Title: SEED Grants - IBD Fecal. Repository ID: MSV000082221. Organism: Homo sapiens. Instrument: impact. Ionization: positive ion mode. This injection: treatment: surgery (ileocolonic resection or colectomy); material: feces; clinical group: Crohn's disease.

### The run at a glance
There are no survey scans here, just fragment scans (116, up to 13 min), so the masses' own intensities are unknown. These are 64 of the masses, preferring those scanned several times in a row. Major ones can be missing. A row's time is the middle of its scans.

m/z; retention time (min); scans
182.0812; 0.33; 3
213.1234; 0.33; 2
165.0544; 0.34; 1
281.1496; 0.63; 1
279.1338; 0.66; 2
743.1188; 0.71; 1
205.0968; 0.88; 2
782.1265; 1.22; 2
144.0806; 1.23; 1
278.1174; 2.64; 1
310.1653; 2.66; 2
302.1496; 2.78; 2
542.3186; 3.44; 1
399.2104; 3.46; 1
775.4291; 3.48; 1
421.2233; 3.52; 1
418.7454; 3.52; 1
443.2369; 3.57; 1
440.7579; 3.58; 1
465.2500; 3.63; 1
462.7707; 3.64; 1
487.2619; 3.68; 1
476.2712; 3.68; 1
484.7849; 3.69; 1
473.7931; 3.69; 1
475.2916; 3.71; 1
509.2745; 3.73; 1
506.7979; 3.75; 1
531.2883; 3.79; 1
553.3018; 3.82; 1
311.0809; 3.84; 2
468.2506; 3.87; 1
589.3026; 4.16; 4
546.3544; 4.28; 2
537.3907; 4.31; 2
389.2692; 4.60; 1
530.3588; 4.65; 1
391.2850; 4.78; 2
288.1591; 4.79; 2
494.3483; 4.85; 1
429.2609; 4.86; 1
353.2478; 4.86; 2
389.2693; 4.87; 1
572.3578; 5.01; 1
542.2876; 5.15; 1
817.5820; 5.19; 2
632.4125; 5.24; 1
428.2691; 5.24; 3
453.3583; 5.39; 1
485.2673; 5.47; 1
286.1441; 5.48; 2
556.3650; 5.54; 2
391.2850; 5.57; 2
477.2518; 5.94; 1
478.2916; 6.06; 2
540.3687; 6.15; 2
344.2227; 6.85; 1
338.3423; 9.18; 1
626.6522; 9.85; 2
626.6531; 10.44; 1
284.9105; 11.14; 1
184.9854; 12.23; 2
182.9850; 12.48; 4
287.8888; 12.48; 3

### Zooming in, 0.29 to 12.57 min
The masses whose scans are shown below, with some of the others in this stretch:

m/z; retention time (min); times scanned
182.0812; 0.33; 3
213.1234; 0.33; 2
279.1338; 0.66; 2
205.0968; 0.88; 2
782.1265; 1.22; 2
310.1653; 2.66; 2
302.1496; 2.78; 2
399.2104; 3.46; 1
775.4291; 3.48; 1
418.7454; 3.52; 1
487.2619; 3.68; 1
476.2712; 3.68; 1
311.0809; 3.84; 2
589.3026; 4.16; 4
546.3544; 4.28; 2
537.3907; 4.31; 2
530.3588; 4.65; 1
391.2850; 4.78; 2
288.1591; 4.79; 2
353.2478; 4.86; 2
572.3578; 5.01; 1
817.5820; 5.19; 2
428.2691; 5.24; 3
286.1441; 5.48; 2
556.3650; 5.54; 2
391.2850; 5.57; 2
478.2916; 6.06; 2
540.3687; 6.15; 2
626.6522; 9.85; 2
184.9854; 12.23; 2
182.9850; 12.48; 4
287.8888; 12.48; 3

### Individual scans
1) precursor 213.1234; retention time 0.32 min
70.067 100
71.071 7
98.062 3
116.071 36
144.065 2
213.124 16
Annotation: Ion formula C10H17N2O3+; adduct and structure open. This scan alone may not settle the call. Some main peaks are unassigned, so the spectrum may be mixed.

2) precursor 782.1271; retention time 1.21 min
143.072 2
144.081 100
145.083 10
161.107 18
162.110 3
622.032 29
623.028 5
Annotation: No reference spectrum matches. Formula: undetermined. Low-mass fragments fit 161.107 C10H13N2+, 144.081 C10H10N+.

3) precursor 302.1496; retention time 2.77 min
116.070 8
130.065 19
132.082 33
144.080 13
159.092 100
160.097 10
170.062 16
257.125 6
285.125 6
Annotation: [M+H]+ of C16H19N3O3; probably trp-pro, NC(Cc1c[nH]c2ccccc12)C(=O)N1CCCC1C(=O)O or a near isomer. (p = 0.84). Likely class: Carboxylic acids and derivatives.
Peak assignments:
- 116.070 C5H10NO2+
- 130.065 C9H8N+
- 132.082 C9H10N+
- 159.092 C10H11N2+
- 285.125 C16H17N2O3+ (NH3 lost)

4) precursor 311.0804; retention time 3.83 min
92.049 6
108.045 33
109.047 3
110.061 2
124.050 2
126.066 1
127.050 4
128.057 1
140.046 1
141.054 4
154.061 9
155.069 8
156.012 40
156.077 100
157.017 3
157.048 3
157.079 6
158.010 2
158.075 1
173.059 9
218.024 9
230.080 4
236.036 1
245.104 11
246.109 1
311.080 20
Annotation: [M+H]+ of C12H14N4O4S, probably Sulfadimethoxine, COc1cc(NS(=O)(=O)c2ccc(N)cc2)nc(OC)n1. (p = 0.79). Likely class: Benzene and substituted derivatives.
Chance of each structure for C12H14N4O4S [M+H]+:
- Sulfadimethoxine, COc1cc(NS(=O)(=O)c2ccc(N)cc2)nc(OC)n1: 0.79
- sulphamoprine, COc1cc(OC)nc(NS(=O)(=O)c2ccc(N)cc2)n1: 0.09
- Sulfadoxine, COc1ncnc(NS(=O)(=O)c2ccc(N)cc2)c1OC: 0.05
- not listed: 0.07
Peak assignments:
- 92.049 C6H6N+
- 108.045 C6H6NO+
- 127.050 C5H7N2O2+
- 154.061 C6H8N3O2+
- 156.012 C6H6NO2S+
- 156.077 C6H10N3O2+
- 218.024 C6H8N3O4S+ (C6H7N lost)
- 245.104 C12H13N4O2+ (H2O2S lost)
- 311.080 C12H15N4O4S+ precursor

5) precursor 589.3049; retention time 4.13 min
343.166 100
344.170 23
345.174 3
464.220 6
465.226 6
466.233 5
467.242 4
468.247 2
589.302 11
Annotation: Tentatively C=CC1=C(C)C(CC2=NC(=Cc3[nH]c(CC4NC(=O)C(C)=C4CC)c(C)c3CCC(=O)O)C(CCC(=O)O)=C2C)NC1=O (C33H40N4O6, [M+H]+). (p = 0.59). Likely class: Tetrapyrroles and derivatives.
Chance of each structure for C33H40N4O6 [M+H]+:
- C=CC1=C(C)C(CC2=NC(=Cc3[nH]c(CC4NC(=O)C(C)=C4CC)c(C)c3CCC(=O)O)C(CCC(=O)O)=C2C)NC1=O: 0.59
- not listed: 0.41
Peak assignments:
- 343.166 C19H23N2O4+
- 466.233 C26H32N3O5+
- 589.302 C33H41N4O6+ precursor

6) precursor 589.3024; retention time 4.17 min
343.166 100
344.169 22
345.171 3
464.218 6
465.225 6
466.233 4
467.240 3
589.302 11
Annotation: Tentatively C=CC1=C(C)C(CC2=NC(=Cc3[nH]c(CC4NC(=O)C(C)=C4CC)c(C)c3CCC(=O)O)C(CCC(=O)O)=C2C)NC1=O (C33H40N4O6, [M+H]+). (p = 0.55). Likely class: Tetrapyrroles and derivatives.
Chance of each structure for C33H40N4O6 [M+H]+:
- C=CC1=C(C)C(CC2=NC(=Cc3[nH]c(CC4NC(=O)C(C)=C4CC)c(C)c3CCC(=O)O)C(CCC(=O)O)=C2C)NC1=O: 0.55
- not listed: 0.45
Peak assignments:
- 343.166 C19H23N2O4+
- 464.218 C26H30N3O5+
- 589.302 C33H41N4O6+ precursor

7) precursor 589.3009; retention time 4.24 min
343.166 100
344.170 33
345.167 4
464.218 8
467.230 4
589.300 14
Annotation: Tentatively C=CC1=C(C)C(CC2=NC(=Cc3[nH]c(CC4NC(=O)C(C)=C4CC)c(C)c3CCC(=O)O)C(CCC(=O)O)=C2C)NC1=O (C33H40N4O6, [M+H]+). (p = 0.51). Likely class: Tetrapyrroles and derivatives.
Chance of each structure for C33H40N4O6 [M+H]+:
- C=CC1=C(C)C(CC2=NC(=Cc3[nH]c(CC4NC(=O)C(C)=C4CC)c(C)c3CCC(=O)O)C(CCC(=O)O)=C2C)NC1=O: 0.51
- not listed: 0.49
Peak assignments:
- 343.166 C19H23N2O4+
- 464.218 C26H30N3O5+
- 589.300 C33H41N4O6+ precursor

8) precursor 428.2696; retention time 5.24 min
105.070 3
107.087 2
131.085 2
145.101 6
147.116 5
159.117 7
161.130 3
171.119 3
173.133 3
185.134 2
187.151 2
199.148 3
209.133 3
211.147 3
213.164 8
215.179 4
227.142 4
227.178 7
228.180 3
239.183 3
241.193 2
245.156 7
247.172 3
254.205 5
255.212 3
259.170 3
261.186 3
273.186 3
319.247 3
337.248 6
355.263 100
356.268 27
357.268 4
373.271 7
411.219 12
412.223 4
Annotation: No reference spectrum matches. Formula: undetermined. Low-mass fragments fit 159.117 C12H15+, 147.116 C11H15+, 145.101 C11H13+.

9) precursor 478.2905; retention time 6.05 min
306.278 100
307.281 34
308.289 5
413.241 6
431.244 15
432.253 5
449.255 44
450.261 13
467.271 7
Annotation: Tentatively GP-NAE 18:2, CCCCCC=CCC=CCCCCCCCC(=O)NCCOP(=O)(O)OCC(O)CO or a related isomer (C23H44NO7P, [M+H]+). (p = 0.56). Likely class: Glycerophospholipids. This scan alone may not settle the call.
Peak assignments:
- 306.278 C20H36NO+
- 431.244 C21H38NO6P+•
- 432.253 C21H39NO6P+ (C2H6O lost)

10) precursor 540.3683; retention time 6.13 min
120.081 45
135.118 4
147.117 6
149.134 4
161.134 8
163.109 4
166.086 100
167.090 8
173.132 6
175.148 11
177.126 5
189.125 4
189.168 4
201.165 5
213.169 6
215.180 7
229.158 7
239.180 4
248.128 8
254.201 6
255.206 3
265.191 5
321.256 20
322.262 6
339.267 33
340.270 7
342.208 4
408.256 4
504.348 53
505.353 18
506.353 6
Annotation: [M+H]+ of C33H49NO5, probably Phe-DCA, CC(CCC(=O)NC(Cc1ccccc1)C(=O)O)C1CCC2C3CCC4CC(O)CCC4(C)C3CC(O)C12C. (p = 0.71). Likely class: Steroids and steroid derivatives.
Chance of each structure for C33H49NO5 [M+H]+:
- Phe-DCA, CC(CCC(=O)NC(Cc1ccccc1)C(=O)O)C1CCC2C3CCC4CC(O)CCC4(C)C3CC(O)C12C: 0.71
- Phenylalanine conjugated chenodeoxycholic acid, CC(CCC(=O)NC(Cc1ccccc1)C(=O)O)C1CCC2C3C(O)CC4CC(O)CCC4(C)C3CCC12C: 0.04
- not listed: 0.25
Peak assignments:
- 120.081 C8H10N+ phenylalanine immonium
- 147.117 C11H15+
- 166.086 C9H12NO2+
- 173.132 C13H17+
- 175.148 C13H19+
- 215.180 C16H23+
- 229.158 C16H21O+
- 248.128 C14H18NO3+
- 339.267 C24H35O+
- 504.348 C33H46NO3+ (2 H2O lost)

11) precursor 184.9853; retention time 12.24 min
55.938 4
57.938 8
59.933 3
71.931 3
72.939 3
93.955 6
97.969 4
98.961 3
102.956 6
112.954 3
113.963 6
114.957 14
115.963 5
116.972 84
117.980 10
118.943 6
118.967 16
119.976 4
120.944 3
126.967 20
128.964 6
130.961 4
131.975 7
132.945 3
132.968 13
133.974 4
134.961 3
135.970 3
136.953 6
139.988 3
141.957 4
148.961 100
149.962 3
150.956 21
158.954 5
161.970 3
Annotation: Likely inorganic or metal-containing ion. (p = 0.80)

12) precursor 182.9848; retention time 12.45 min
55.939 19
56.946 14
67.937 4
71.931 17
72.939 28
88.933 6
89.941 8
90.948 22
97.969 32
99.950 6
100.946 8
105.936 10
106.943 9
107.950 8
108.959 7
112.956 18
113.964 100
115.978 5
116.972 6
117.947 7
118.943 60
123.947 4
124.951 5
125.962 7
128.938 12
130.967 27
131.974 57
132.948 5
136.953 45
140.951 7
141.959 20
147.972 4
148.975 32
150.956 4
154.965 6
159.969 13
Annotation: Likely inorganic or metal-containing ion. (p = 0.80)

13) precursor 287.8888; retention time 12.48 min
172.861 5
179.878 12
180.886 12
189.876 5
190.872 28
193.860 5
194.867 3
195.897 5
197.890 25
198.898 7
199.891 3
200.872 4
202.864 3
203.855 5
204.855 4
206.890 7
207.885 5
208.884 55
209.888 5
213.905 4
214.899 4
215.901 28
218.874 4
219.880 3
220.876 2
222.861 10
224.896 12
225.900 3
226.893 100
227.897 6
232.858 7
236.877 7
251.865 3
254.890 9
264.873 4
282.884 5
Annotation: Likely inorganic or metal-containing ion. (p = 0.80)

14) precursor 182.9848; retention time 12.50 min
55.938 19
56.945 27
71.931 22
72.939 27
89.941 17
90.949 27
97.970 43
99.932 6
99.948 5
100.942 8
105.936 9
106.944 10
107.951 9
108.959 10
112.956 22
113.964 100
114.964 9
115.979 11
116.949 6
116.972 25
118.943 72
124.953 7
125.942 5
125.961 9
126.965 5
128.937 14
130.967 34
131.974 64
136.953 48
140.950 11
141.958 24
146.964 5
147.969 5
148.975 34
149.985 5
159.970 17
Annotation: Likely inorganic or metal-containing ion. (p = 0.80)

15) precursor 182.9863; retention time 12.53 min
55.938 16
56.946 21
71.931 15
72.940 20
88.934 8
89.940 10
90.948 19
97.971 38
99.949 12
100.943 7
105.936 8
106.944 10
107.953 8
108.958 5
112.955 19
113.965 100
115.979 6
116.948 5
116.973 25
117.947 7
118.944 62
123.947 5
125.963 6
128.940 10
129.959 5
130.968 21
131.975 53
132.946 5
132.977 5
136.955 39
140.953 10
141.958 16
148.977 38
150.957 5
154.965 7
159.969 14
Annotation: Likely inorganic or metal-containing ion. (p = 0.80)

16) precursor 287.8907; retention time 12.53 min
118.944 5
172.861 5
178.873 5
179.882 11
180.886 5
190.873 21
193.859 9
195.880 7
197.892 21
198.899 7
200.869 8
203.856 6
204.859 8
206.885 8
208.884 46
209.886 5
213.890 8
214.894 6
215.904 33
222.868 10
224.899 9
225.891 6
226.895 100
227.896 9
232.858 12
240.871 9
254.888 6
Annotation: Likely inorganic or metal-containing ion. (p = 0.80)

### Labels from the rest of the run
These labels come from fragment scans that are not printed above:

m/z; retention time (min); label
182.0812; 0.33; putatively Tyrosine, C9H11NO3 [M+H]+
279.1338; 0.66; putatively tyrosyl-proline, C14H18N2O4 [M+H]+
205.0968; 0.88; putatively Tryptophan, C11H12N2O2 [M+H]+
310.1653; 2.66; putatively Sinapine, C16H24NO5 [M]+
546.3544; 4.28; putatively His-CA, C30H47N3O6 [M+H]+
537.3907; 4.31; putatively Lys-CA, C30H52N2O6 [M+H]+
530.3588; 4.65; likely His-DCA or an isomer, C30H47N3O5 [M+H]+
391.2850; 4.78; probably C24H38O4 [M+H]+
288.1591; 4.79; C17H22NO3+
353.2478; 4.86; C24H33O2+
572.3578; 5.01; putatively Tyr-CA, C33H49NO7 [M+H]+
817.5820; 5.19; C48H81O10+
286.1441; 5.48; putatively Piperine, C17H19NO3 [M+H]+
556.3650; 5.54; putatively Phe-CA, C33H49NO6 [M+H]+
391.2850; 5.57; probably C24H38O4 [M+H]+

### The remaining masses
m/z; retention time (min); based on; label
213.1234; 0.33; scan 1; probably C10H17N2O3+ (the spectrum may be mixed)
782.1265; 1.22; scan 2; unknown
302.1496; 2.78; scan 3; likely trp-pro or an isomer, C16H19N3O3 [M+H]+
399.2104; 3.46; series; likely a PEG-type polymer or detergent, one of a series 44.026 Da apart in neutral mass
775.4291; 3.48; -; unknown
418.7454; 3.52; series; likely a PEG-type polymer or detergent, one of a series 44.026 Da apart in neutral mass
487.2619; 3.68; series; likely a PEG-type polymer or detergent, one of a series 44.026 Da apart in neutral mass
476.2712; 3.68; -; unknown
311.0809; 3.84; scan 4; likely Sulfadimethoxine, C12H14N4O4S [M+H]+, often an added standard
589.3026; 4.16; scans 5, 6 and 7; tentatively C=CC1=C(C)C(CC2=NC(=Cc3[nH]c(CC4NC(=O)C(C)=C4CC)c(C)c3CCC(=O)O)C(CCC(=O)O)=C2C)NC1=O, C33H40N4O6 [M+H]+
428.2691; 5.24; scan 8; unknown
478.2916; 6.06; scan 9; tentatively GP-NAE 18:2 or an isomer, C23H44NO7P [M+H]+
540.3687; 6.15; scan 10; likely Phe-DCA, C33H49NO5 [M+H]+
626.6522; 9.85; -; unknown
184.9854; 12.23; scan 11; probably an inorganic or metal-containing ion
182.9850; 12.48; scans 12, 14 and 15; probably an inorganic or metal-containing ion
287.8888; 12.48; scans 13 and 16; probably an inorganic or metal-containing ion